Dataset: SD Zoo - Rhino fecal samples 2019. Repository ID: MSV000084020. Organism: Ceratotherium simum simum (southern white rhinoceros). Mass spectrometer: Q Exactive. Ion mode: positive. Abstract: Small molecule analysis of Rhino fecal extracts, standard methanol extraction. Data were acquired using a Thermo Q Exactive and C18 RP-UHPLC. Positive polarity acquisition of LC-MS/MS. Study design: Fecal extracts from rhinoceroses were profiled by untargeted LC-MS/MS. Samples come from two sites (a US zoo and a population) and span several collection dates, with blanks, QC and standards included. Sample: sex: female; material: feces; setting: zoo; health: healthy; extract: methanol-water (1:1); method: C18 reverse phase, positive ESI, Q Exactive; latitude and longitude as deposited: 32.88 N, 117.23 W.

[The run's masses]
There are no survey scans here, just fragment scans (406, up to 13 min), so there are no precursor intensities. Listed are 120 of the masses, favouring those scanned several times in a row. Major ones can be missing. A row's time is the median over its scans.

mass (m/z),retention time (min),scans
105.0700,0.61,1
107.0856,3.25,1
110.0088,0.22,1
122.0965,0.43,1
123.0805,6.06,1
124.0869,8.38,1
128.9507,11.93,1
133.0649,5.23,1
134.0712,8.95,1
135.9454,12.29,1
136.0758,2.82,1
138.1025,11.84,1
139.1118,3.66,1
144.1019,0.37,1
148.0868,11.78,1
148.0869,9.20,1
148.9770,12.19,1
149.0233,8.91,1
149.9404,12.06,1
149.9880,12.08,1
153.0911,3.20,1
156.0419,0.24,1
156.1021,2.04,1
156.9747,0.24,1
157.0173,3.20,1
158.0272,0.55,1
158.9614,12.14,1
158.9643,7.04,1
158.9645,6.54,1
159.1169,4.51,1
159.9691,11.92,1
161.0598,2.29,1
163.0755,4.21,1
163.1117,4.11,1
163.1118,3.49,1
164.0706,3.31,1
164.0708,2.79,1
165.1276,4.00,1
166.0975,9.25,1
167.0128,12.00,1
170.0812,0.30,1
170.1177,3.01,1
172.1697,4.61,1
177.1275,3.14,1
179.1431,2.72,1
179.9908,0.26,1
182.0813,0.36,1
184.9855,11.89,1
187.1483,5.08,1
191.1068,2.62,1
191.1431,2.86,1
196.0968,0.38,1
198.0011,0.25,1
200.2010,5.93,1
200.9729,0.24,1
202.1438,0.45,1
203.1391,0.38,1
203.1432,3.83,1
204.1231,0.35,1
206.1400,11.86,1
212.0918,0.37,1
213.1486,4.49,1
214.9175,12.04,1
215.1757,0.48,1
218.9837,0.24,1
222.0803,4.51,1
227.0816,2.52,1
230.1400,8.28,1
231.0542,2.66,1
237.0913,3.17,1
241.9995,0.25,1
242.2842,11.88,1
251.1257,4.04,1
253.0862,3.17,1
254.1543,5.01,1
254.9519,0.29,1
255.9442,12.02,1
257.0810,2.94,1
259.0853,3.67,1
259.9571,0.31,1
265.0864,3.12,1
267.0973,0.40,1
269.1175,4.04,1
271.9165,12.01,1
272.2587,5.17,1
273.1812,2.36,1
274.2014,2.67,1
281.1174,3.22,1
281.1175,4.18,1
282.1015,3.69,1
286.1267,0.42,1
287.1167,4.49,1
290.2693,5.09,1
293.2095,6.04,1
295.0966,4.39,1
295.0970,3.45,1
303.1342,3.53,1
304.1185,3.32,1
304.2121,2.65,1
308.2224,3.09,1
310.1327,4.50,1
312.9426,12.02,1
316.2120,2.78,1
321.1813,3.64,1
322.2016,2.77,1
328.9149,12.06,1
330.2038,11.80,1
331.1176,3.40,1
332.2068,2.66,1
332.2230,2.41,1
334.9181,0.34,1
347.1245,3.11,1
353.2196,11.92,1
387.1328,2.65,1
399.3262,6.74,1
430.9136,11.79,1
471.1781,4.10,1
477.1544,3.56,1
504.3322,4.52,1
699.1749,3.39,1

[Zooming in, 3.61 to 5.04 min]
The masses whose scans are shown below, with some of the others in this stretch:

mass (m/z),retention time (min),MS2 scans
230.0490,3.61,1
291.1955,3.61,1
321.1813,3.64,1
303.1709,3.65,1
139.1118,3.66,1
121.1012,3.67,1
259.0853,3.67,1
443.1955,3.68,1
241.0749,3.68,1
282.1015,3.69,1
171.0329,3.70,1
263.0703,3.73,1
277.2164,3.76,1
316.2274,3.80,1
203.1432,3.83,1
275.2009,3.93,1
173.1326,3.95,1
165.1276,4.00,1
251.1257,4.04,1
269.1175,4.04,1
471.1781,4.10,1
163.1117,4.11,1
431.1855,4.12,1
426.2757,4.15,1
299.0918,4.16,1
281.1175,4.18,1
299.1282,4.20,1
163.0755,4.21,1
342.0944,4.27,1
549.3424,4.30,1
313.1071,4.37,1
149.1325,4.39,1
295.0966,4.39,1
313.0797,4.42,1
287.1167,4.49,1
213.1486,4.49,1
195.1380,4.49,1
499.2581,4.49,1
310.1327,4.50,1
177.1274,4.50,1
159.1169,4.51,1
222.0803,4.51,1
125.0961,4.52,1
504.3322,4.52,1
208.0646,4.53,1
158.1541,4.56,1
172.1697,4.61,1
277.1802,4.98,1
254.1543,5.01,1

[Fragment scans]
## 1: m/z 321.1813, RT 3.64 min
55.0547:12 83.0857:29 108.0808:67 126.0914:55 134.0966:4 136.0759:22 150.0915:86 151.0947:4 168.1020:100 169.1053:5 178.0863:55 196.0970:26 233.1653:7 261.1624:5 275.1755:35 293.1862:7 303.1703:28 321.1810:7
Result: Likely formula C17H24N2O4 ([M+H]+, ion C17H25N2O4+). Confidence 0.92.
Fragment ions:
  55.0547 = C4H7+
  83.0857 = C6H11+
  108.0808 = C7H10N+
  126.0914 = C7H12NO+
  134.0966 = C9H12N+
  136.0759 = C8H10NO+
  150.0915 = C9H12NO+
  168.1020 = C9H14NO2+
  178.0863 = C10H12NO2+
  196.0970 = C10H14NO3+
  233.1653 = C14H21N2O+
  275.1755 = C16H23N2O2+
  293.1862 = C16H25N2O3+
  303.1703 = C17H23N2O3+
  321.1810 = C17H25N2O4+ precursor

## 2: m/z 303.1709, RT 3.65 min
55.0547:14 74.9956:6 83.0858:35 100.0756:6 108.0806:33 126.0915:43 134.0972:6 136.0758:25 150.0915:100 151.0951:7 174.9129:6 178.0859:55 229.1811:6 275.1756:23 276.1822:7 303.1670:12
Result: Appears at about the same time as scan 1, and the two masses fit one molecule, C17H24N2O4, as [M+H]+ there and [M+H-H2O]+ here. That would make the ion C17H23N2O3+.
Fragment ions:
  55.0547 = C4H7+
  83.0858 = C6H11+
  100.0756 = C5H10NO+
  108.0806 = C7H10N+
  126.0915 = C7H12NO+
  134.0972 = C9H12N+
  136.0758 = C8H10NO+
  150.0915 = C9H12NO+
  178.0859 = C10H12NO2+
  275.1756 = C16H23N2O2+

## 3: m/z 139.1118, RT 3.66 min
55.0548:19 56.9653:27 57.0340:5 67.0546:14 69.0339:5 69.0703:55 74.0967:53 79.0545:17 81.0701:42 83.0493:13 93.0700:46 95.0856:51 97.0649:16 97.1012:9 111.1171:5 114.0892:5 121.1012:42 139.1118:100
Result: Composition C9H15O+; not identified further. Confidence 1.00.
Fragment ions:
  55.0548 = C4H7+
  57.0340 = C3H5O+
  67.0546 = C5H7+
  69.0339 = C4H5O+
  69.0703 = C5H9+
  79.0545 = C6H7+
  81.0701 = C6H9+
  83.0493 = C5H7O+
  93.0700 = C7H9+
  95.0856 = C7H11+
  97.0649 = C6H9O+
  97.1012 = C7H13+
  111.1171 = C8H15+
  121.1012 = C9H13+
  139.1118 = C9H15O+ precursor
Structure candidates, most likely first:
  Trans,cis-2,6-Nonadienal, CCC=CCCC=CC=O as [M+H]+ (10%)
  4-Hydroxynonenal, CCCCCC(O)C=CC=O as [M+H-H2O]+ (5%)
  2-prop-2-enylcyclohexan-1-one, C=CCC1CCCCC1=O as [M+H]+ (3%)
  none of these (82%)

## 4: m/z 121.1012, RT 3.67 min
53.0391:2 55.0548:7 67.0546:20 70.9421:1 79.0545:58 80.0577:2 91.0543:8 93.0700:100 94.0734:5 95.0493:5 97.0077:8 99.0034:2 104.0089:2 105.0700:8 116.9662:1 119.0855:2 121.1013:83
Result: Composition C9H13+; not identified further. May be an in-source fragment. Confidence 1.00.
Fragment ions:
  55.0548 = C4H7+
  67.0546 = C5H7+
  79.0545 = C6H7+
  91.0543 = C7H7+
  93.0700 = C7H9+
  105.0700 = C8H9+
  121.1013 = C9H13+ precursor

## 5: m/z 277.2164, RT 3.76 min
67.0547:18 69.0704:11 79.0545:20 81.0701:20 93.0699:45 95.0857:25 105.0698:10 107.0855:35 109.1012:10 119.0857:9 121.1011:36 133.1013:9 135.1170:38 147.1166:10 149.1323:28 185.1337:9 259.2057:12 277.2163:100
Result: Composition C18H29O2+; not identified further. Confidence 1.00. Class: Fatty Acyls.
Fragment ions:
  67.0547 = C5H7+
  69.0704 = C5H9+
  79.0545 = C6H7+
  81.0701 = C6H9+
  93.0699 = C7H9+
  95.0857 = C7H11+
  105.0698 = C8H9+
  107.0855 = C8H11+
  109.1012 = C8H13+
  119.0857 = C9H11+
  121.1011 = C9H13+
  133.1013 = C10H13+
  135.1170 = C10H15+
  147.1166 = C11H15+
  149.1323 = C11H17+
  259.2057 = C18H27O+
  277.2163 = C18H29O2+ precursor

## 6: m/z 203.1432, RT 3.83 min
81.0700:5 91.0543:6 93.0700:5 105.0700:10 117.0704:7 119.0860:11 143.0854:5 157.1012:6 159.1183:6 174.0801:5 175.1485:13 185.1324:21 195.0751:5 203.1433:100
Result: Composition C14H19O+; not identified further. Confidence 1.00.
Fragment ions:
  81.0700 = C6H9+
  91.0543 = C7H7+
  93.0700 = C7H9+
  105.0700 = C8H9+
  117.0704 = C9H9+
  119.0860 = C9H11+
  143.0854 = C11H11+
  157.1012 = C12H13+
  175.1485 = C13H19+
  185.1324 = C14H17+
  203.1433 = C14H19O+ precursor

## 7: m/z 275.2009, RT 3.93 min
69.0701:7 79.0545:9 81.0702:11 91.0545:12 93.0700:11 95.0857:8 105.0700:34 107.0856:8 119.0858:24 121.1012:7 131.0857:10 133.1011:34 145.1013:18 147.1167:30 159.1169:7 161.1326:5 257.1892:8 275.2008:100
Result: Composition C18H27O2+; not identified further. Confidence 1.00. Class: Fatty Acyls.
Fragment ions:
  69.0701 = C5H9+
  79.0545 = C6H7+
  81.0702 = C6H9+
  91.0545 = C7H7+
  93.0700 = C7H9+
  95.0857 = C7H11+
  105.0700 = C8H9+
  107.0856 = C8H11+
  119.0858 = C9H11+
  121.1012 = C9H13+
  131.0857 = C10H11+
  133.1011 = C10H13+
  145.1013 = C11H13+
  147.1167 = C11H15+
  159.1169 = C12H15+
  161.1326 = C12H17+
  275.2008 = C18H27O2+ precursor

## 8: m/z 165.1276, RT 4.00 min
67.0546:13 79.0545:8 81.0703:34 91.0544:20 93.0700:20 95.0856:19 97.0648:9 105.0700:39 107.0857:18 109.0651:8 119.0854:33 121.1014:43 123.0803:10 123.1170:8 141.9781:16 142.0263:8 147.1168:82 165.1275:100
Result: Composition C11H17O+; not identified further. Confidence 1.00. Class: Organooxygen compounds.
Fragment ions:
  67.0546 = C5H7+
  79.0545 = C6H7+
  81.0703 = C6H9+
  91.0544 = C7H7+
  93.0700 = C7H9+
  95.0856 = C7H11+
  97.0648 = C6H9O+
  105.0700 = C8H9+
  107.0857 = C8H11+
  109.0651 = C7H9O+
  119.0854 = C9H11+
  121.1014 = C9H13+
  123.0803 = C8H11O+
  123.1170 = C9H15+
  147.1168 = C11H15+
  165.1275 = C11H17O+ precursor

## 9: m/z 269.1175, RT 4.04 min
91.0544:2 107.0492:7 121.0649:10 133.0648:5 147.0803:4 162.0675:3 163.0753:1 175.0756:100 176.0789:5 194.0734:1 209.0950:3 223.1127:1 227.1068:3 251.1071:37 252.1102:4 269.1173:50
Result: Composition C17H17O3+; not identified further. Confidence 1.00.
Fragment ions:
  107.0492 = C7H7O+
  121.0649 = C8H9O+
  133.0648 = C9H9O+
  175.0756 = C11H11O2+
  251.1071 = C17H15O2+
  269.1173 = C17H17O3+ precursor

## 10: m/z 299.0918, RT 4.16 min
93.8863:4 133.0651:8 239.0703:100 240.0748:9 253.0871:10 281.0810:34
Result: Composition C17H15O5+; not identified further. Confidence 1.00.
Fragment ions:
  133.0651 = C9H9O+
  239.0703 = C15H11O3+
  253.0871 = C16H13O3+
  281.0810 = C17H13O4+

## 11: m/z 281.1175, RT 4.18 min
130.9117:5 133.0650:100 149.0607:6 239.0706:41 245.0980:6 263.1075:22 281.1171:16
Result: Composition C18H17O3+; not identified further. Confidence 0.98.
Fragment ions:
  133.0650 = C9H9O+
  149.0607 = C9H9O2+
  239.0706 = C15H11O3+
  263.1075 = C18H15O2+
  281.1171 = C18H17O3+ precursor

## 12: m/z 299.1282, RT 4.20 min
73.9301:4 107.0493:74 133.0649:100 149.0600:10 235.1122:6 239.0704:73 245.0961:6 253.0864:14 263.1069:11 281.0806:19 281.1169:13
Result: C18H18O4, [M+H]+: Enterolactone or an isomer (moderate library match). Oc1cccc(CC2COC(=O)C2Cc2cccc(O)c2)c1.
Fragment ions:
  107.0493 = C7H7O+
  133.0649 = C9H9O+
  149.0600 = C9H9O2+
  235.1122 = C17H15O+
  245.0961 = C18H13O+
  263.1069 = C18H15O2+
  281.1169 = C18H17O3+

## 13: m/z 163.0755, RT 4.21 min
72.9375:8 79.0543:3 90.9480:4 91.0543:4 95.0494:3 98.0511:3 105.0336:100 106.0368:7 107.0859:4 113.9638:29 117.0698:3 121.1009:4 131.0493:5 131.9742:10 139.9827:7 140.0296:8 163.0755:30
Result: Composition C10H11O2+; not identified further. Confidence 0.92.
Fragment ions:
  91.0543 = C7H7+
  105.0336 = C7H5O+
  107.0859 = C8H11+
  131.0493 = C9H7O+
  163.0755 = C10H11O2+ precursor

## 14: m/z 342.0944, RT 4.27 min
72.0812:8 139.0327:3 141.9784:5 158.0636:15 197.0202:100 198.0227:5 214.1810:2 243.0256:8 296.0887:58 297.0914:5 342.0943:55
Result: Likely formula C14H19N3O3S2 ([M+H]+, ion C14H20N3O3S2+). Confidence 0.97. Class: Carboxylic acids and derivatives.
Fragment ions:
  72.0812 = C4H10N+
  141.9784 = C5H4NS2+
  158.0636 = C7H12NOS+
  197.0202 = C8H9N2S2+
  243.0256 = C9H11N2O2S2+
  296.0887 = C13H18N3OS2+
  342.0943 = C14H20N3O3S2+ precursor
Structure candidates for C14H19N3O3S2 [M+H]+, most likely first:
  CCc1nc(C2=NC(C(=O)NC(C(=O)O)C(C)C)CS2)cs1 (in silico) (11%)
  none of these (89%)

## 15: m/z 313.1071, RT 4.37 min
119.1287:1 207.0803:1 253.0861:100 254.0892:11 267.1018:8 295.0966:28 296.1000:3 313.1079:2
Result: Composition C18H17O5+; not identified further. Confidence 1.00.
Fragment ions:
  253.0861 = C16H13O3+
  267.1018 = C17H15O3+
  295.0966 = C18H15O4+
  313.1079 = C18H17O5+ precursor

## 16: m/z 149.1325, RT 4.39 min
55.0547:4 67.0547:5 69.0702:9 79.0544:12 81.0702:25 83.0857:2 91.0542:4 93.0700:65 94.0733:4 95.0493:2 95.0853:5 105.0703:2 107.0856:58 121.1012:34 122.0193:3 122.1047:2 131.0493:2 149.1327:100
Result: Composition C11H17+; not identified further. Confidence 1.00.
Fragment ions:
  55.0547 = C4H7+
  67.0547 = C5H7+
  69.0702 = C5H9+
  79.0544 = C6H7+
  81.0702 = C6H9+
  91.0542 = C7H7+
  93.0700 = C7H9+
  95.0853 = C7H11+
  107.0856 = C8H11+
  121.1012 = C9H13+
  149.1327 = C11H17+ precursor

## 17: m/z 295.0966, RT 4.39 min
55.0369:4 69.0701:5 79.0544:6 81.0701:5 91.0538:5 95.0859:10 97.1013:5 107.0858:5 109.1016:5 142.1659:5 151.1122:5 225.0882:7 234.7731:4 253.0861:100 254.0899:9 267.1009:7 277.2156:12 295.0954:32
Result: Composition C18H15O4+; not identified further. Confidence 0.96.
Fragment ions:
  79.0544 = C6H7+
  81.0701 = C6H9+
  91.0538 = C7H7+
  253.0861 = C16H13O3+
  267.1009 = C17H15O3+
  295.0954 = C18H15O4+ precursor

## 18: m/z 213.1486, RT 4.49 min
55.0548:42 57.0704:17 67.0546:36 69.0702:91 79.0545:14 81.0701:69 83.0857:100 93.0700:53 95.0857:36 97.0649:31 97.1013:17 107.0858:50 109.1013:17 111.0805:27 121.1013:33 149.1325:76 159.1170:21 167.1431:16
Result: Dodecanedioic acid, C12H22O4, [M+H-H2O]+, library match (level 2). SMILES O=C(O)CCCCCCCCCCC(=O)O The spectrum does not place double bonds or branches.
Fragment ions:
  55.0548 = C4H7+
  57.0704 = C4H9+
  67.0546 = C5H7+
  69.0702 = C5H9+
  79.0545 = C6H7+
  81.0701 = C6H9+
  83.0857 = C6H11+
  93.0700 = C7H9+
  95.0857 = C7H11+
  97.0649 = C6H9O+
  97.1013 = C7H13+
  107.0858 = C8H11+
  109.1013 = C8H13+
  111.0805 = C7H11O+
  121.1013 = C9H13+
  149.1325 = C11H17+
  159.1170 = C12H15+
  167.1431 = C11H19O+

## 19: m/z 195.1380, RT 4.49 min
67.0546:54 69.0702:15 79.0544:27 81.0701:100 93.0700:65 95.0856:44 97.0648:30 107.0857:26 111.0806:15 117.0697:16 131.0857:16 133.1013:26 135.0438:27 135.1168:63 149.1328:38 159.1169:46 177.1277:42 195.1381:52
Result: Composition C12H19O2+; not identified further. Confidence 1.00.
Fragment ions:
  67.0546 = C5H7+
  69.0702 = C5H9+
  79.0544 = C6H7+
  81.0701 = C6H9+
  93.0700 = C7H9+
  95.0856 = C7H11+
  97.0648 = C6H9O+
  107.0857 = C8H11+
  111.0806 = C7H11O+
  117.0697 = C9H9+
  131.0857 = C10H11+
  133.1013 = C10H13+
  135.1168 = C10H15+
  149.1328 = C11H17+
  159.1169 = C12H15+
  177.1277 = C12H17O+
  195.1381 = C12H19O2+ precursor

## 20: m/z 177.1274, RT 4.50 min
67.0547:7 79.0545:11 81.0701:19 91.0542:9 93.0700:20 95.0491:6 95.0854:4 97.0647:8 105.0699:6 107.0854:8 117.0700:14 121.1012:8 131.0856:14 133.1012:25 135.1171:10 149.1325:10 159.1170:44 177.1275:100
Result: Composition C12H17O+; not identified further. Confidence 1.00.
Fragment ions:
  67.0547 = C5H7+
  79.0545 = C6H7+
  81.0701 = C6H9+
  91.0542 = C7H7+
  93.0700 = C7H9+
  95.0491 = C6H7O+
  95.0854 = C7H11+
  97.0647 = C6H9O+
  105.0699 = C8H9+
  107.0854 = C8H11+
  117.0700 = C9H9+
  121.1012 = C9H13+
  131.0856 = C10H11+
  133.1012 = C10H13+
  135.1171 = C10H15+
  149.1325 = C11H17+
  159.1170 = C12H15+
  177.1275 = C12H17O+ precursor

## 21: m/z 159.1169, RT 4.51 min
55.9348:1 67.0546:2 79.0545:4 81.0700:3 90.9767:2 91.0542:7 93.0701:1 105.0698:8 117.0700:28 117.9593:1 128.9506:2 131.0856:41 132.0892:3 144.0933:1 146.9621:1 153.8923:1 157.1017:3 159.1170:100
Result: Composition C12H15+; not identified further. Confidence 1.00.
Fragment ions:
  67.0546 = C5H7+
  79.0545 = C6H7+
  81.0700 = C6H9+
  91.0542 = C7H7+
  105.0698 = C8H9+
  117.0700 = C9H9+
  131.0856 = C10H11+
  159.1170 = C12H15+ precursor

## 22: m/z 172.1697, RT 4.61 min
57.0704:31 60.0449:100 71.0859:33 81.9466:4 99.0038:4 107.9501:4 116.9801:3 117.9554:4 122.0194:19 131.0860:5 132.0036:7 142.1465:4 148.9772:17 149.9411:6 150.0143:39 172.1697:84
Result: Likely formula C10H21NO ([M+H]+, ion C10H22NO+). Confidence 0.98.
Fragment ions:
  57.0704 = C4H9+
  60.0449 = C2H6NO+
  71.0859 = C5H11+
  172.1697 = C10H22NO+ precursor
Structure candidates for C10H21NO [M+H]+, most likely first:
  N-octan-3-ylacetamide, CCCCCC(CC)NC(C)=O (10%)
  none of these (90%)

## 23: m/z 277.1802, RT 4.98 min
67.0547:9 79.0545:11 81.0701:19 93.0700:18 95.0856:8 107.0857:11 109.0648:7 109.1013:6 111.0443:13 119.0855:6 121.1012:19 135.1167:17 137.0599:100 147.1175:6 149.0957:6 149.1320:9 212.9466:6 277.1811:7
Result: Composition C17H25O3+; not identified further. Confidence 1.00.
Fragment ions:
  67.0547 = C5H7+
  79.0545 = C6H7+
  81.0701 = C6H9+
  93.0700 = C7H9+
  95.0856 = C7H11+
  107.0857 = C8H11+
  109.0648 = C7H9O+
  109.1013 = C8H13+
  111.0443 = C6H7O2+
  119.0855 = C9H11+
  121.1012 = C9H13+
  135.1167 = C10H15+
  137.0599 = C8H9O2+
  147.1175 = C11H15+
  149.0957 = C10H13O+
  149.1320 = C11H17+
  277.1811 = C17H25O3+ precursor

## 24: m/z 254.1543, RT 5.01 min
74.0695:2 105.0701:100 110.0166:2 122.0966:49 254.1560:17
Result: Likely formula C17H19NO ([M+H]+, ion C17H20NO+). Confidence 0.92. Class: Benzene and substituted derivatives.
Fragment ions:
  105.0701 = C8H9+
  122.0966 = C8H12N+
  254.1560 = C17H20NO+ precursor
Structure candidates for C17H19NO [M+H]+, most likely first:
  3-phenyl-N-(2-phenylethyl)propanamide, O=C(CCc1ccccc1)NCCc1ccccc1 (43%)
  2-(4-methylphenyl)-N-(2-phenylethyl)acetamide, Cc1ccc(CC(=O)NCCc2ccccc2)cc1 (4%)
  N-(2,3-dimethylphenyl)-3-phenylpropanamide, Cc1cccc(NC(=O)CCc2ccccc2)c1C (3%)
  2-(3-methylphenyl)-N-(2-phenylethyl)acetamide, Cc1cccc(CC(=O)NCCc2ccccc2)c1 (3%)
  none of these (47%)

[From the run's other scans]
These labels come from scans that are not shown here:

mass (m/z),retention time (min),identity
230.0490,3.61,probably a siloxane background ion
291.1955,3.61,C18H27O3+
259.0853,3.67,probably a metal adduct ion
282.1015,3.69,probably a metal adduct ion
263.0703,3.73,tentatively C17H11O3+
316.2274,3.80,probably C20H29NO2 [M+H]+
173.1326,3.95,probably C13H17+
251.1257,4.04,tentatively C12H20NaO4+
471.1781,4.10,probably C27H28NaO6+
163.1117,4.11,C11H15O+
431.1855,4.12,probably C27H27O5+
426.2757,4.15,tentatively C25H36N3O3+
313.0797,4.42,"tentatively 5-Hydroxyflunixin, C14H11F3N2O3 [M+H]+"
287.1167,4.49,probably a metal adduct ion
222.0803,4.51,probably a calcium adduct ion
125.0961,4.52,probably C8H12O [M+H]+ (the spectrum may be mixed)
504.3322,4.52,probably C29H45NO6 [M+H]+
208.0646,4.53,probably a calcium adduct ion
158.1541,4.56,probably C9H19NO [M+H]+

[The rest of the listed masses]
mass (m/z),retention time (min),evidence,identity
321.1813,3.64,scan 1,probably C17H24N2O4 [M+H]+
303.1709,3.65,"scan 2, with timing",probably [M+H-H2O]+ of the molecule that gives 321.1813 (C17H24N2O4)
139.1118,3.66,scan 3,C9H15O+
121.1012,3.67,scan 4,C9H13+
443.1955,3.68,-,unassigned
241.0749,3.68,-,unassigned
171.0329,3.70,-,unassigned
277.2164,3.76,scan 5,C18H29O2+
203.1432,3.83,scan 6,C14H19O+
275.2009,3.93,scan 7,C18H27O2+
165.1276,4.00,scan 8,C11H17O+
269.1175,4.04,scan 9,C17H17O3+
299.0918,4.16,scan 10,C17H15O5+
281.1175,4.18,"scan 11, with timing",probably [M+H-H2O]+ of the molecule that gives 299.1282 (tentatively Enterolactone or an isomer)
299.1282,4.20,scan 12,"tentatively Enterolactone or an isomer, C18H18O4 [M+H]+"
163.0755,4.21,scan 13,C10H11O2+
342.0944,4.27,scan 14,probably C14H19N3O3S2 [M+H]+
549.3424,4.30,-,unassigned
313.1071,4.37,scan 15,C18H17O5+
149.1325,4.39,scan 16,C11H17+
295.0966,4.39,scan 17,C18H15O4+
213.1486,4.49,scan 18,"putatively Dodecanedioic acid or an isomer, C12H22O4 [M+H-H2O]+"
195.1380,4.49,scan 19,C12H19O2+
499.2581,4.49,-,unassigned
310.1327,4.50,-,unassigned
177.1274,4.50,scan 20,C12H17O+
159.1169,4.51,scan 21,C12H15+
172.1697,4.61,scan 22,probably C10H21NO [M+H]+
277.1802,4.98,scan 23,C17H25O3+
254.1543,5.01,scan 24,probably C17H19NO [M+H]+

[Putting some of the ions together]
- At 3.64 min, 2 masses probably come from one molecule, C17H24N2O4: 321.1813 [M+H]+ and 303.1709 [M+H-H2O]+.
- At 4.20 min, 2 masses probably come from one molecule, tentatively Enterolactone or an isomer (C18H18O4): 299.1282 [M+H]+ and 281.1175 [M+H-H2O]+.